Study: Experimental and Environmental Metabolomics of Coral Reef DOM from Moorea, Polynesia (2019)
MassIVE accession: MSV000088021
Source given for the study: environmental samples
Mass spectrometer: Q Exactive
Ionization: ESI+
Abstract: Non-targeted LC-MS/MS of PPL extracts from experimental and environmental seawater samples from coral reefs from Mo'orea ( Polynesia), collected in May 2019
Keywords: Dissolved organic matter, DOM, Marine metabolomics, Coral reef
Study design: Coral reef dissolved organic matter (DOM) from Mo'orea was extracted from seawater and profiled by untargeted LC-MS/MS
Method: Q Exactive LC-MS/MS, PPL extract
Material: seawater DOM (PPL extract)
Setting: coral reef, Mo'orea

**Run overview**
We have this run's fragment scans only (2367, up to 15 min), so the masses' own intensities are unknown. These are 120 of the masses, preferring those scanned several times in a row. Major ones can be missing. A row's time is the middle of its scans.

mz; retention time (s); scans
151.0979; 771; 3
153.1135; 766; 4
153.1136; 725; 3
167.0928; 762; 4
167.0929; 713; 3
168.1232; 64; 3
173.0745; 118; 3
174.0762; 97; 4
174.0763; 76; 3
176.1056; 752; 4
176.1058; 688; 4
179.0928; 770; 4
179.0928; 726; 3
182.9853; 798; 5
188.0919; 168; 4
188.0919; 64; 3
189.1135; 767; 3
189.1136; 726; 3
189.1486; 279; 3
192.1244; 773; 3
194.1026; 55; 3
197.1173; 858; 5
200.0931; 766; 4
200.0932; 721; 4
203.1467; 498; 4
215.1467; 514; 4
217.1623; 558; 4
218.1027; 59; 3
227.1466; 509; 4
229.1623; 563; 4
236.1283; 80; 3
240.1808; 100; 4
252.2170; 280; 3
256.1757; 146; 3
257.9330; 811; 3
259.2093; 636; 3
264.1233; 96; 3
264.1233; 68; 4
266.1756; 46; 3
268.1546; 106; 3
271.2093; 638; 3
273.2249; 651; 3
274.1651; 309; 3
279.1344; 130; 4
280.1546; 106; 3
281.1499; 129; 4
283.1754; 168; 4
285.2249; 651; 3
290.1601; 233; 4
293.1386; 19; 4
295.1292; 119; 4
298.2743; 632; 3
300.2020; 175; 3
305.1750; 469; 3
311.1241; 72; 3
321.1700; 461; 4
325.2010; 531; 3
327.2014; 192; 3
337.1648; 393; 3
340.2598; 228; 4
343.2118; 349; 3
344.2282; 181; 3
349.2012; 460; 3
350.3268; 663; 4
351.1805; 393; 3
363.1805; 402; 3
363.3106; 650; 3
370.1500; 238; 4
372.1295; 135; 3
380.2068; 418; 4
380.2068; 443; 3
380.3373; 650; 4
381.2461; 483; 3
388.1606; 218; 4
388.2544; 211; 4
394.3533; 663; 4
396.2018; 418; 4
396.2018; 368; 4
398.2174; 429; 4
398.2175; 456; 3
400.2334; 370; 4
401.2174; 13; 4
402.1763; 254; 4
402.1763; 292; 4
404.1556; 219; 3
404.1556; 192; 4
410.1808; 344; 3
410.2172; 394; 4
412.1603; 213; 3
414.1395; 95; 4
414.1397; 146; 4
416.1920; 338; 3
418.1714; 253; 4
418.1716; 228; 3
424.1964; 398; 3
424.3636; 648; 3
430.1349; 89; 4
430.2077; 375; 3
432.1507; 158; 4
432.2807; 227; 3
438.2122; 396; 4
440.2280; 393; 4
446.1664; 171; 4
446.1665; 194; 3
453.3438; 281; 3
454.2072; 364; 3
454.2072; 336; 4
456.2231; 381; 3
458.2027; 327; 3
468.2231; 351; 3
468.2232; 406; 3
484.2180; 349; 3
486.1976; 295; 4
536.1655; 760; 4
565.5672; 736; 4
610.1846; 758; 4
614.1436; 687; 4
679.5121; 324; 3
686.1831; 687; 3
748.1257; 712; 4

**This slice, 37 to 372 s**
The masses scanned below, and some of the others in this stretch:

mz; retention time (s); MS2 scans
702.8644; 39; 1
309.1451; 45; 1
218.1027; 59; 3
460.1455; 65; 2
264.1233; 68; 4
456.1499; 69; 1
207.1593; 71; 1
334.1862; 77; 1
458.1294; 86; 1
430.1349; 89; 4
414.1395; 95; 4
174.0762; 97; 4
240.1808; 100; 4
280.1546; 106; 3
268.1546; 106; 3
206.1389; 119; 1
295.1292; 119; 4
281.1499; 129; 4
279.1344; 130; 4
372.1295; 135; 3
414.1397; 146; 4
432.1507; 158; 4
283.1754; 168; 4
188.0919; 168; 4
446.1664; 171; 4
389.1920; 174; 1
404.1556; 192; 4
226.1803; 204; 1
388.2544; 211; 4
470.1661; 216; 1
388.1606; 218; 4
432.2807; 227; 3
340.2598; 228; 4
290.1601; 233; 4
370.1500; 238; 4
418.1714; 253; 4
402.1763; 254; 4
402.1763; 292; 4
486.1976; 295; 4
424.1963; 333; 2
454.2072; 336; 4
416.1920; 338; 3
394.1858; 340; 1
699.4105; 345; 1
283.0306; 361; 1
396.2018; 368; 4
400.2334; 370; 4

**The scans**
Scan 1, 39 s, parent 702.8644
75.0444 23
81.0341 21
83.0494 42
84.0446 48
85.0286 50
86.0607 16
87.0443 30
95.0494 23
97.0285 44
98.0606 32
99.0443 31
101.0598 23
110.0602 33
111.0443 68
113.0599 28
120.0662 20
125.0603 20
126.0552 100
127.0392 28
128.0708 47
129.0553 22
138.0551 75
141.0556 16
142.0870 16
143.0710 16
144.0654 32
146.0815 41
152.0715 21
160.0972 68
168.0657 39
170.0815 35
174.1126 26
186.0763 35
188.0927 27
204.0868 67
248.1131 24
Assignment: By mass alone: 174.1126 C8H16NO3+, 170.0815 C8H12NO3+, 168.0657 C8H10NO3+, 160.0972 C7H14NO3+, 152.0715 C8H10NO2+, 146.0815 C6H12NO3+, 144.0654 C6H10NO3+, 143.0710 C7H11O3+, 142.0870 C7H12NO2+, 138.0551 C7H8NO2+, 129.0553 C6H9O3+, 128.0708 C6H10NO2+, 127.0392 C6H7O3+, 126.0552 C6H8NO2+, 125.0603 C7H9O2+, 120.0662 C4H10NO3+, 113.0599 C6H9O2+, 111.0443 C6H7O2+, 110.0602 C6H8NO+, 101.0598 C5H9O2+, 99.0443 C5H7O2+, 98.0606 C5H8NO+, 97.0285 C5H5O2+, 95.0494 C6H7O+, 87.0443 C4H7O2+, 86.0607 C4H8NO+, 85.0286 C4H5O2+, 84.0446 C4H6NO+, 83.0494 C5H7O+, 81.0341 C5H5O+, 75.0444 C3H7O2+.

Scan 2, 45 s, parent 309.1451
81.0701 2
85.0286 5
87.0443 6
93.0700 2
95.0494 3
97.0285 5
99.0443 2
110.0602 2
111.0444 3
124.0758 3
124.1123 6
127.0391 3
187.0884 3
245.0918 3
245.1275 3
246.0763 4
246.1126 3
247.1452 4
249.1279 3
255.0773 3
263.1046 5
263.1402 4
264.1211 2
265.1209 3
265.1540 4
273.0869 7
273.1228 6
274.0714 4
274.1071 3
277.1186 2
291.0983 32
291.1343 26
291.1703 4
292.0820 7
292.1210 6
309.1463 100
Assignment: Composition C15H21N2O5+; not identified further. This scan alone may not settle the call.
Annotated peaks: 309.1463 = precursor; 291.1343 = C15H19N2O4+ loss of H2O; 277.1186 = C14H17N2O4+ loss of CH4O; 274.1071 = C15H16NO4+ loss of H2O + NH3; 273.1228 = C15H17N2O3+ loss of 2 H2O; 265.1540 = C14H21N2O3+ loss of CO2; 263.1402 = C14H19N2O3+ loss of CH2O2; 247.1452 = C14H19N2O2+ loss of CH2O3; 246.1126 = C14H16NO3+ loss of CH5NO2; 246.0763 = C13H12NO4+; 245.0918 = C13H13N2O3+; 127.0391 = C6H7O3+ loss of C9H14N2O2; 124.1123 = C8H14N+ loss of C7H7NO5; 124.0758 = C7H10NO+ loss of C8H11NO4; 111.0444 = C6H7O2+ loss of C9H14N2O3; 110.0602 = C6H8NO+ loss of C9H13NO4; 99.0443 = C5H7O2+; 97.0285 = C5H5O2+; 95.0494 = C6H7O+; 93.0700 = C7H9+; 87.0443 = C4H7O2+; 85.0286 = C4H5O2+; 81.0701 = C6H9+

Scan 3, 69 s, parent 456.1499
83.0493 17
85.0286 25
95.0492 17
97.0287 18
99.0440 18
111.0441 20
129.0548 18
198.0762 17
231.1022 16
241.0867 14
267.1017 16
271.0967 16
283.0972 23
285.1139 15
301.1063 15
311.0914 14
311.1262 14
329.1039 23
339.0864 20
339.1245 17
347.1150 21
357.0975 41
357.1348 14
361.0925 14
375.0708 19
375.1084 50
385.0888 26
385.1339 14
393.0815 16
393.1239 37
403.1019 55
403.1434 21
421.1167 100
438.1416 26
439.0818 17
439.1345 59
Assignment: Ion formula probably C20H26NO11+.
Annotated peaks: 438.1416 = C20H24NO10+ loss of H2O; 403.1019 = C20H19O9+ loss of 2 H2O + NH3; 393.0815 = C18H17O10+; 375.1084 = C19H19O8+; 375.0708 = C18H15O9+; 361.0925 = C18H17O8+; 357.0975 = C19H17O7+; 339.0864 = C19H15O6+; 311.0914 = C18H15O5+; 301.1063 = C17H17O5+ loss of C3H9NO6; 283.0972 = C17H15O4+; 271.0967 = C16H15O4+ loss of C4H11NO7; 267.1017 = C17H15O3+; 241.0867 = C15H13O3+; 231.1022 = C14H15O3+; 198.0762 = C9H12NO4+; 129.0548 = C6H9O3+; 111.0441 = C6H7O2+; 99.0440 = C5H7O2+; 97.0287 = C5H5O2+; 95.0492 = C6H7O+; 85.0286 = C4H5O2+; 83.0493 = C5H7O+

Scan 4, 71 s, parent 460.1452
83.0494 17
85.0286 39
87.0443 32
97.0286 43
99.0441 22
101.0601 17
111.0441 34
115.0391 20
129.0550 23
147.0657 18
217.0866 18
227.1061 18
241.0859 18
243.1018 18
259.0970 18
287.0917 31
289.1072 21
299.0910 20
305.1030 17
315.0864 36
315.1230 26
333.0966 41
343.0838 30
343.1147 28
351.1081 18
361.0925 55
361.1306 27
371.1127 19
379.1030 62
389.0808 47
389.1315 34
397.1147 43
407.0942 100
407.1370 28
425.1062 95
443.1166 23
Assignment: Composition C19H26NO12+; not identified further. This scan alone may not settle the call.
Annotated peaks: 397.1147 = C18H21O10+ loss of CH5NO2; 389.1315 = C16H23NO10+•; 379.1030 = C18H19O9+; 361.0925 = C18H17O8+; 351.1081 = C17H19O8+ loss of C2H7NO4; 333.0966 = C17H17O7+; 315.1230 = C18H19O5+; 315.0864 = C17H15O6+; 305.1030 = C16H17O6+ loss of C3H9NO6; 299.0910 = C17H15O5+; 289.1072 = C16H17O5+ loss of C3H9NO7; 287.0917 = C16H15O5+; 259.0970 = C15H15O4+; 243.1018 = C15H15O3+; 241.0859 = C15H13O3+; 227.1061 = C15H15O2+; 217.0866 = C13H13O3+; 147.0657 = C6H11O4+; 129.0550 = C6H9O3+; 115.0391 = C5H7O3+; 111.0441 = C6H7O2+; 101.0601 = C5H9O2+; 99.0441 = C5H7O2+; 97.0286 = C5H5O2+; 87.0443 = C4H7O2+; 85.0286 = C4H5O2+; 83.0494 = C5H7O+

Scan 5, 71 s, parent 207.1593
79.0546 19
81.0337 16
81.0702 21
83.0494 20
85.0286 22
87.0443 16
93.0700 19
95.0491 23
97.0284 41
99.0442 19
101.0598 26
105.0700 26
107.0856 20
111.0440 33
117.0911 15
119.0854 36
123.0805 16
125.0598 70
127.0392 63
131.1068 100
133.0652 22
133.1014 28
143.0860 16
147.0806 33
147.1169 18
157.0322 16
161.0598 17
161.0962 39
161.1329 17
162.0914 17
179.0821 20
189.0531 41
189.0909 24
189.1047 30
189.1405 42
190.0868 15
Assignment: By mass alone: 131.1068 C7H15O2+, 117.0911 C6H13O2+.

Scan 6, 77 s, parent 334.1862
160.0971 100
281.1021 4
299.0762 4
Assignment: Ion formula probably C15H28NO7+.
Annotated peaks: 160.0971 = C7H14NO3+ loss of C8H14O4

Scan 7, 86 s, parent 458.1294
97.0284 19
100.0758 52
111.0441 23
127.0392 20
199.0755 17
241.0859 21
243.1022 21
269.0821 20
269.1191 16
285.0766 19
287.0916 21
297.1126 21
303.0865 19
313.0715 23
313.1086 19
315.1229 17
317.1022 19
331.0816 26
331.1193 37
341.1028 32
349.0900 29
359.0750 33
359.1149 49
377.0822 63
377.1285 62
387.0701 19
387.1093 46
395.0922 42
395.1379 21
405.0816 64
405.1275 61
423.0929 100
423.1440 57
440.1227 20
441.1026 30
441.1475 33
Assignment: Losses from the precursor: NH3 to 441.1026, H2O + NH3 to 423.0929. By mass alone: 127.0392 C6H7O3+, 111.0441 C6H7O2+, 100.0758 C5H10NO+, 97.0284 C5H5O2+.

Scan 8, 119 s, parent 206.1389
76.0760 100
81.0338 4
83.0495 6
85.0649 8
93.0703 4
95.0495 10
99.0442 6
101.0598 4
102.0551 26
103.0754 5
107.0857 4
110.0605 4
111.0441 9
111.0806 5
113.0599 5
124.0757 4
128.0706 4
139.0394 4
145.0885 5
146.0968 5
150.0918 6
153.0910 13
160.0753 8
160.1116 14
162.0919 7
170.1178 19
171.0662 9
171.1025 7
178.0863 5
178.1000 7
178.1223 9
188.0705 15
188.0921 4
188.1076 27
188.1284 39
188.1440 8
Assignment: [M+H]+ of C9H19NO4; a weak lead is Dexpanthenol, CC(C)(CO)C(O)C(=O)NCCCO or something close to it.
Candidates for C9H19NO4 [M+H]+, with the chance of each: 0.13 Dexpanthenol, CC(C)(CO)C(O)C(=O)NCCCO; 0.87 none of these
Annotated peaks: 188.1284 = C9H18NO3+ loss of H2O; 171.1025 = C9H15O3+ loss of H2O + NH3; 170.1178 = C9H16NO2+ loss of 2 H2O; 153.0910 = C9H13O2+ loss of 2 H2O + NH3; 128.0706 = C6H10NO2+; 124.0757 = C7H10NO+; 113.0599 = C6H9O2+; 111.0806 = C7H11O+; 111.0441 = C6H7O2+; 110.0605 = C6H8NO+; 107.0857 = C8H11+; 103.0754 = C5H11O2+ loss of C4H9NO2; 102.0551 = C4H8NO2+ loss of C5H12O2; 101.0598 = C5H9O2+ loss of C4H11NO2; 99.0442 = C5H7O2+; 95.0495 = C6H7O+; 93.0703 = C7H9+; 85.0649 = C5H9O+ loss of C4H11NO3; 83.0495 = C5H7O+; 81.0338 = C5H5O+; 76.0760 = C3H10NO+ loss of C6H10O3

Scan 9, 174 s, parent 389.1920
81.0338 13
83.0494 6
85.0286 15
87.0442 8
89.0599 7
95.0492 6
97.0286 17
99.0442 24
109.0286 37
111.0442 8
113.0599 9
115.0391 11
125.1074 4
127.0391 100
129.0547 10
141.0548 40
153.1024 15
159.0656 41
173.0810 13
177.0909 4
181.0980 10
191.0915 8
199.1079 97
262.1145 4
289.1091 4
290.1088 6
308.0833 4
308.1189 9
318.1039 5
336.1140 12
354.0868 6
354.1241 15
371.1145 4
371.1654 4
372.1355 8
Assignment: By mass alone: 159.0656 C7H11O4+, 153.1024 C8H13N2O+, 141.0548 C7H9O3+, 129.0547 C6H9O3+, 127.0391 C6H7O3+, 115.0391 C5H7O3+, 113.0599 C6H9O2+, 111.0442 C6H7O2+, 109.0286 C6H5O2+, 99.0442 C5H7O2+, 97.0286 C5H5O2+, 95.0492 C6H7O+, 89.0599 C4H9O2+, 87.0442 C4H7O2+, 85.0286 C4H5O2+, 83.0494 C5H7O+, 81.0338 C5H5O+.

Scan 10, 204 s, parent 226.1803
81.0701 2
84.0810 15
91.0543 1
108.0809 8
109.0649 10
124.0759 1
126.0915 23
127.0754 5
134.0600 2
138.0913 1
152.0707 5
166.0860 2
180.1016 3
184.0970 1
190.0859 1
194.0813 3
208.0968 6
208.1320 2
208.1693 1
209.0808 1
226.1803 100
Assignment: Ion C13H24NO2+, likely [M+H]+ of C13H23NO2; structure open.
Annotated peaks: 226.1803 = precursor; 208.1693 = C13H22NO+ loss of H2O; 138.0913 = C8H12NO+ loss of C5H12O; 127.0754 = C7H11O2+ loss of C6H13N; 126.0915 = C7H12NO+ loss of C6H12O; 124.0759 = C7H10NO+ loss of C6H14O; 109.0649 = C7H9O+ loss of C6H15NO; 108.0809 = C7H10N+ loss of C6H14O2; 91.0543 = C7H7+; 84.0810 = C5H10N+ loss of C8H14O2; 81.0701 = C6H9+ loss of C7H15NO2

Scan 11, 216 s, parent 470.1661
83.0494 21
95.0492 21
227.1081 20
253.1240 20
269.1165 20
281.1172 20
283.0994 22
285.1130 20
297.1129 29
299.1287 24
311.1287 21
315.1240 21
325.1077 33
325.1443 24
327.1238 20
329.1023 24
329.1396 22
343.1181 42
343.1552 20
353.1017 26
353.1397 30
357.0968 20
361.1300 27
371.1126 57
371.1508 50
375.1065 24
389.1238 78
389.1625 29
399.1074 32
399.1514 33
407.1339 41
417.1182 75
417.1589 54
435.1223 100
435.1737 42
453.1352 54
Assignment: Ion formula probably C21H28NO11+.
Annotated peaks: 417.1182 = C21H21O9+ loss of 2 H2O + NH3; 407.1339 = C20H23O9+ loss of CH5NO2; 399.1514 = C18H25NO9+•; 399.1074 = C21H19O8+; 389.1238 = C20H21O8+; 375.1065 = C19H19O8+; 371.1126 = C20H19O7+; 361.1300 = C19H21O7+ loss of C2H7NO4; 357.0968 = C19H17O7+; 353.1017 = C20H17O6+; 343.1552 = C20H23O5+ loss of CH5NO6; 343.1181 = C19H19O6+; 329.1396 = C19H21O5+ loss of C2H7NO6; 329.1023 = C18H17O6+; 327.1238 = C19H19O5+; 325.1443 = C20H21O4+; 325.1077 = C19H17O5+; 315.1240 = C18H19O5+ loss of C3H9NO6; 311.1287 = C19H19O4+; 299.1287 = C18H19O4+ loss of C3H9NO7; 297.1129 = C18H17O4+; 285.1130 = C17H17O4+ loss of C4H11NO7; 281.1172 = C18H17O3+; 269.1165 = C17H17O3+; 95.0492 = C6H7O+; 83.0494 = C5H7O+

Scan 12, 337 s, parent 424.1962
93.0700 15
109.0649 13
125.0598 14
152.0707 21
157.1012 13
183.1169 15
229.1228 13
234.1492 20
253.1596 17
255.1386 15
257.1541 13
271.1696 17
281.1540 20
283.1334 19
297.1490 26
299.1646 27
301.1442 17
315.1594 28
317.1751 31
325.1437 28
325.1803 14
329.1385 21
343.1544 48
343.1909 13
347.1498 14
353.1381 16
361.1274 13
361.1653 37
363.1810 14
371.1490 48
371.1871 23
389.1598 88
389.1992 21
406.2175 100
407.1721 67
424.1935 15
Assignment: Composition C21H30NO8+; not identified further.
Annotated peaks: 424.1935 = precursor; 407.1721 = C21H27O8+ loss of NH3; 389.1598 = C21H25O7+ loss of H2O + NH3; 371.1490 = C21H23O6+ loss of 2 H2O + NH3; 363.1810 = C20H27O6+ loss of CH3NO2; 361.1653 = C20H25O6+ loss of CH5NO2; 361.1274 = C19H21O7+; 353.1381 = C21H21O5+; 347.1498 = C19H23O6+ loss of C2H7NO2; 343.1544 = C20H23O5+; 329.1385 = C19H21O5+; 325.1437 = C20H21O4+; 317.1751 = C19H25O4+ loss of C2H5NO4; 315.1594 = C19H23O4+ loss of C2H7NO4; 301.1442 = C18H21O4+ loss of C3H9NO4; 299.1646 = C19H23O3+ loss of C2H7NO5; 297.1490 = C19H21O3+; 283.1334 = C18H19O3+; 281.1540 = C19H21O2+; 271.1696 = C18H23O2+ loss of C3H7NO6; 257.1541 = C17H21O2+ loss of C4H9NO6; 255.1386 = C17H19O2+ loss of C4H11NO6; 253.1596 = C18H21O+ loss of C3H9NO7; 234.1492 = C14H20NO2+ loss of C7H10O6; 229.1228 = C15H17O2+ loss of C6H13NO6; 183.1169 = C14H15+; 157.1012 = C12H13+; 152.0707 = C8H10NO2+; 125.0598 = C7H9O2+; 109.0649 = C7H9O+; 93.0700 = C7H9+

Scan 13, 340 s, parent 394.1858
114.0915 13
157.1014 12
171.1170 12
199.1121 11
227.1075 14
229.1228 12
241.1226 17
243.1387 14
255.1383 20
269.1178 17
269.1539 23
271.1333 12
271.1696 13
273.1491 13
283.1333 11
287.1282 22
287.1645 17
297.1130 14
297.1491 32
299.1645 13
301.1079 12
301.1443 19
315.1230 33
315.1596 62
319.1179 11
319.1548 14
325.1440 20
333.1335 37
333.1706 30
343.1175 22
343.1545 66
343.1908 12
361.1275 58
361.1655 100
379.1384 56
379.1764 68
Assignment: Ion formula probably C20H28NO7+.
Annotated peaks: 333.1706 = C19H25O5+ loss of CH3NO2; 333.1335 = C18H21O6+ loss of C2H7NO; 319.1548 = C18H23O5+ loss of C2H5NO2; 319.1179 = C17H19O6+ loss of C3H9NO; 315.1596 = C19H23O4+ loss of CH5NO3; 315.1230 = C18H19O5+; 301.1443 = C18H21O4+ loss of C2H7NO3; 301.1079 = C17H17O5+; 299.1645 = C19H23O3+ loss of CH5NO4; 297.1491 = C19H21O3+; 297.1130 = C18H17O4+; 287.1645 = C18H23O3+ loss of C2H5NO4; 287.1282 = C17H19O4+ loss of C3H9NO3; 283.1333 = C18H19O3+; 273.1491 = C17H21O3+ loss of C3H7NO4; 271.1696 = C18H23O2+ loss of C2H5NO5; 271.1333 = C17H19O3+ loss of C3H9NO4; 269.1539 = C18H21O2+ loss of C2H7NO5; 269.1178 = C17H17O3+; 255.1383 = C17H19O2+ loss of C3H9NO5; 243.1387 = C16H19O2+ loss of C4H9NO5; 241.1226 = C16H17O2+ loss of C4H11NO5; 229.1228 = C15H17O2+ loss of C5H11NO5; 227.1075 = C15H15O2+ loss of C5H13NO5; 199.1121 = C14H15O+ loss of C6H13NO6; 171.1170 = C13H15+; 157.1014 = C12H13+

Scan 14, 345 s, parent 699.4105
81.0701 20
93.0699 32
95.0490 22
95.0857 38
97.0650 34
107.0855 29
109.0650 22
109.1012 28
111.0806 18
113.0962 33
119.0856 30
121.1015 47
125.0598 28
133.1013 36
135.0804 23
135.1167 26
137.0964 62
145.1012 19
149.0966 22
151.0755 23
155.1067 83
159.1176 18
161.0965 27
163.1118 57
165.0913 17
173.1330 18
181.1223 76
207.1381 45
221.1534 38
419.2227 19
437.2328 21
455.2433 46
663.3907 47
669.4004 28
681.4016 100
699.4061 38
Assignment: Ion formula probably C40H59O10+.
Annotated peaks: 699.4061 = precursor; 681.4016 = C40H57O9+ loss of H2O; 669.4004 = C39H57O9+ loss of CH2O; 663.3907 = C40H55O8+ loss of 2 H2O; 455.2433 = C27H35O6+; 437.2328 = C27H33O5+; 419.2227 = C27H31O4+; 221.1534 = C14H21O2+; 207.1381 = C13H19O2+; 181.1223 = C11H17O2+; 173.1330 = C13H17+; 165.0913 = C10H13O2+; 163.1118 = C11H15O+; 161.0965 = C11H13O+; 159.1176 = C12H15+; 155.1067 = C9H15O2+; 151.0755 = C9H11O2+; 149.0966 = C10H13O+; 145.1012 = C11H13+; 137.0964 = C9H13O+; 135.1167 = C10H15+; 135.0804 = C9H11O+; 133.1013 = C10H13+; 125.0598 = C7H9O2+; 121.1015 = C9H13+; 119.0856 = C9H11+; 113.0962 = C7H13O+; 111.0806 = C7H11O+; 109.1012 = C8H13+; 109.0650 = C7H9O+; 107.0855 = C8H11+; 97.0650 = C6H9O+; 95.0857 = C7H11+; 95.0490 = C6H7O+; 93.0699 = C7H9+; 81.0701 = C6H9+

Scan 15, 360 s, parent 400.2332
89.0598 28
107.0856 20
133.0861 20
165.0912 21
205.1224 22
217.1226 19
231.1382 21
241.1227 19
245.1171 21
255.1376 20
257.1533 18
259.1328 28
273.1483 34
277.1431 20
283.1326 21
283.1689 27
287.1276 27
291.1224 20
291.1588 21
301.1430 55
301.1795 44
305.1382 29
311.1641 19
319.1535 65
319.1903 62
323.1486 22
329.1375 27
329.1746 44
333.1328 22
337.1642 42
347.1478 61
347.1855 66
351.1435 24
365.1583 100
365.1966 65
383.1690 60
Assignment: Ion C20H34NO7+, likely [M+NH4]+ of C20H30O7; structure open.
Annotated peaks: 365.1966 = C20H29O6+ loss of H2O + NH3; 347.1855 = C20H27O5+ loss of 2 H2O + NH3; 337.1642 = C18H25O6+; 329.1746 = C20H25O4+; 323.1486 = C17H23O6+; 319.1903 = C19H27O4+; 319.1535 = C18H23O5+; 311.1641 = C20H23O3+; 305.1382 = C17H21O5+; 301.1795 = C19H25O3+; 301.1430 = C18H21O4+; 291.1588 = C17H23O4+; 287.1276 = C17H19O4+; 283.1689 = C19H23O2+; 283.1326 = C18H19O3+; 273.1483 = C17H21O3+; 257.1533 = C17H21O2+; 255.1376 = C17H19O2+; 217.1226 = C14H17O2+; 205.1224 = C13H17O2+ loss of C7H17NO5; 165.0912 = C10H13O2+; 133.0861 = C6H13O3+; 107.0856 = C8H11+; 89.0598 = C4H9O2+

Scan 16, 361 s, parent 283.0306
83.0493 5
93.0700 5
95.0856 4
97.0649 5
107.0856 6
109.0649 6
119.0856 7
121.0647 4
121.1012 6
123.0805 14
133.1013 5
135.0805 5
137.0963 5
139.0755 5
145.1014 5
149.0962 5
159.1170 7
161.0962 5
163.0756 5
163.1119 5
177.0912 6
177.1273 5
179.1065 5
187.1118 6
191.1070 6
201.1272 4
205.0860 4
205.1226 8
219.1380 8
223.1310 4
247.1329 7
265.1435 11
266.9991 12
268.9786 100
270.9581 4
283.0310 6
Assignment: No annotation.

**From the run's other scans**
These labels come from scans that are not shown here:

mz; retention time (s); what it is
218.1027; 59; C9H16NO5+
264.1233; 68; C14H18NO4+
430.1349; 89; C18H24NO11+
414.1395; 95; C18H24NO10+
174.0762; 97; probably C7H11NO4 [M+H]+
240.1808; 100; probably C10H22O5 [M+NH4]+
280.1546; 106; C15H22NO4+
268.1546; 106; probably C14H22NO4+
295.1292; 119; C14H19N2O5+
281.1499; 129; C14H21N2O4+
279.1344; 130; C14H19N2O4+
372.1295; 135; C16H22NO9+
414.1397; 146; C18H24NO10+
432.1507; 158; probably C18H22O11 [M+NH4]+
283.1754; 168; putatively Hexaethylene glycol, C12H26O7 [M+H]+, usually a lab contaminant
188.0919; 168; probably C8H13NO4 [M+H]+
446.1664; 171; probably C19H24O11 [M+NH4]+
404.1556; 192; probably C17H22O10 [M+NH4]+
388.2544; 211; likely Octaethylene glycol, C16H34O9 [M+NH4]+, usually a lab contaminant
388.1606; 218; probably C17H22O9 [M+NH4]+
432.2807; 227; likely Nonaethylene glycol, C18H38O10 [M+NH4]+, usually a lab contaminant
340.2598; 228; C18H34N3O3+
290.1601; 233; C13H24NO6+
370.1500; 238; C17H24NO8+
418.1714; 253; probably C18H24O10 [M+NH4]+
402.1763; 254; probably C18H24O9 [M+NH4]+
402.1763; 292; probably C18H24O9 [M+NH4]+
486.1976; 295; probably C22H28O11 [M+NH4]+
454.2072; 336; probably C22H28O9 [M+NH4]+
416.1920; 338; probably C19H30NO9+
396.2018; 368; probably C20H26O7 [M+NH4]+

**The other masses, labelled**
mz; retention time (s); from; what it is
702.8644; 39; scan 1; no label
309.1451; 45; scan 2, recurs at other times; probably C15H21N2O5+ (perhaps background, or a peak's tail)
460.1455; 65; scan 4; probably C19H26NO12+
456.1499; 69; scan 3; tentatively C20H26NO11+
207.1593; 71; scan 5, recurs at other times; no label (perhaps background, or a peak's tail)
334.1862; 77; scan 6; tentatively C15H28NO7+
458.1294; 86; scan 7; no label
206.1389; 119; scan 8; tentatively Dexpanthenol or an isomer, C9H19NO4 [M+H]+
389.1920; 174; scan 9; no label
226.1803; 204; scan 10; probably C13H23NO2 [M+H]+
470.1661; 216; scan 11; tentatively C21H28NO11+
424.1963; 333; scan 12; C21H30NO8+
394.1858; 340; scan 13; tentatively C20H28NO7+
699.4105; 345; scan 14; tentatively C40H59O10+
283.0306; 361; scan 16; no label
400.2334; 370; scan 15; probably C20H30O7 [M+NH4]+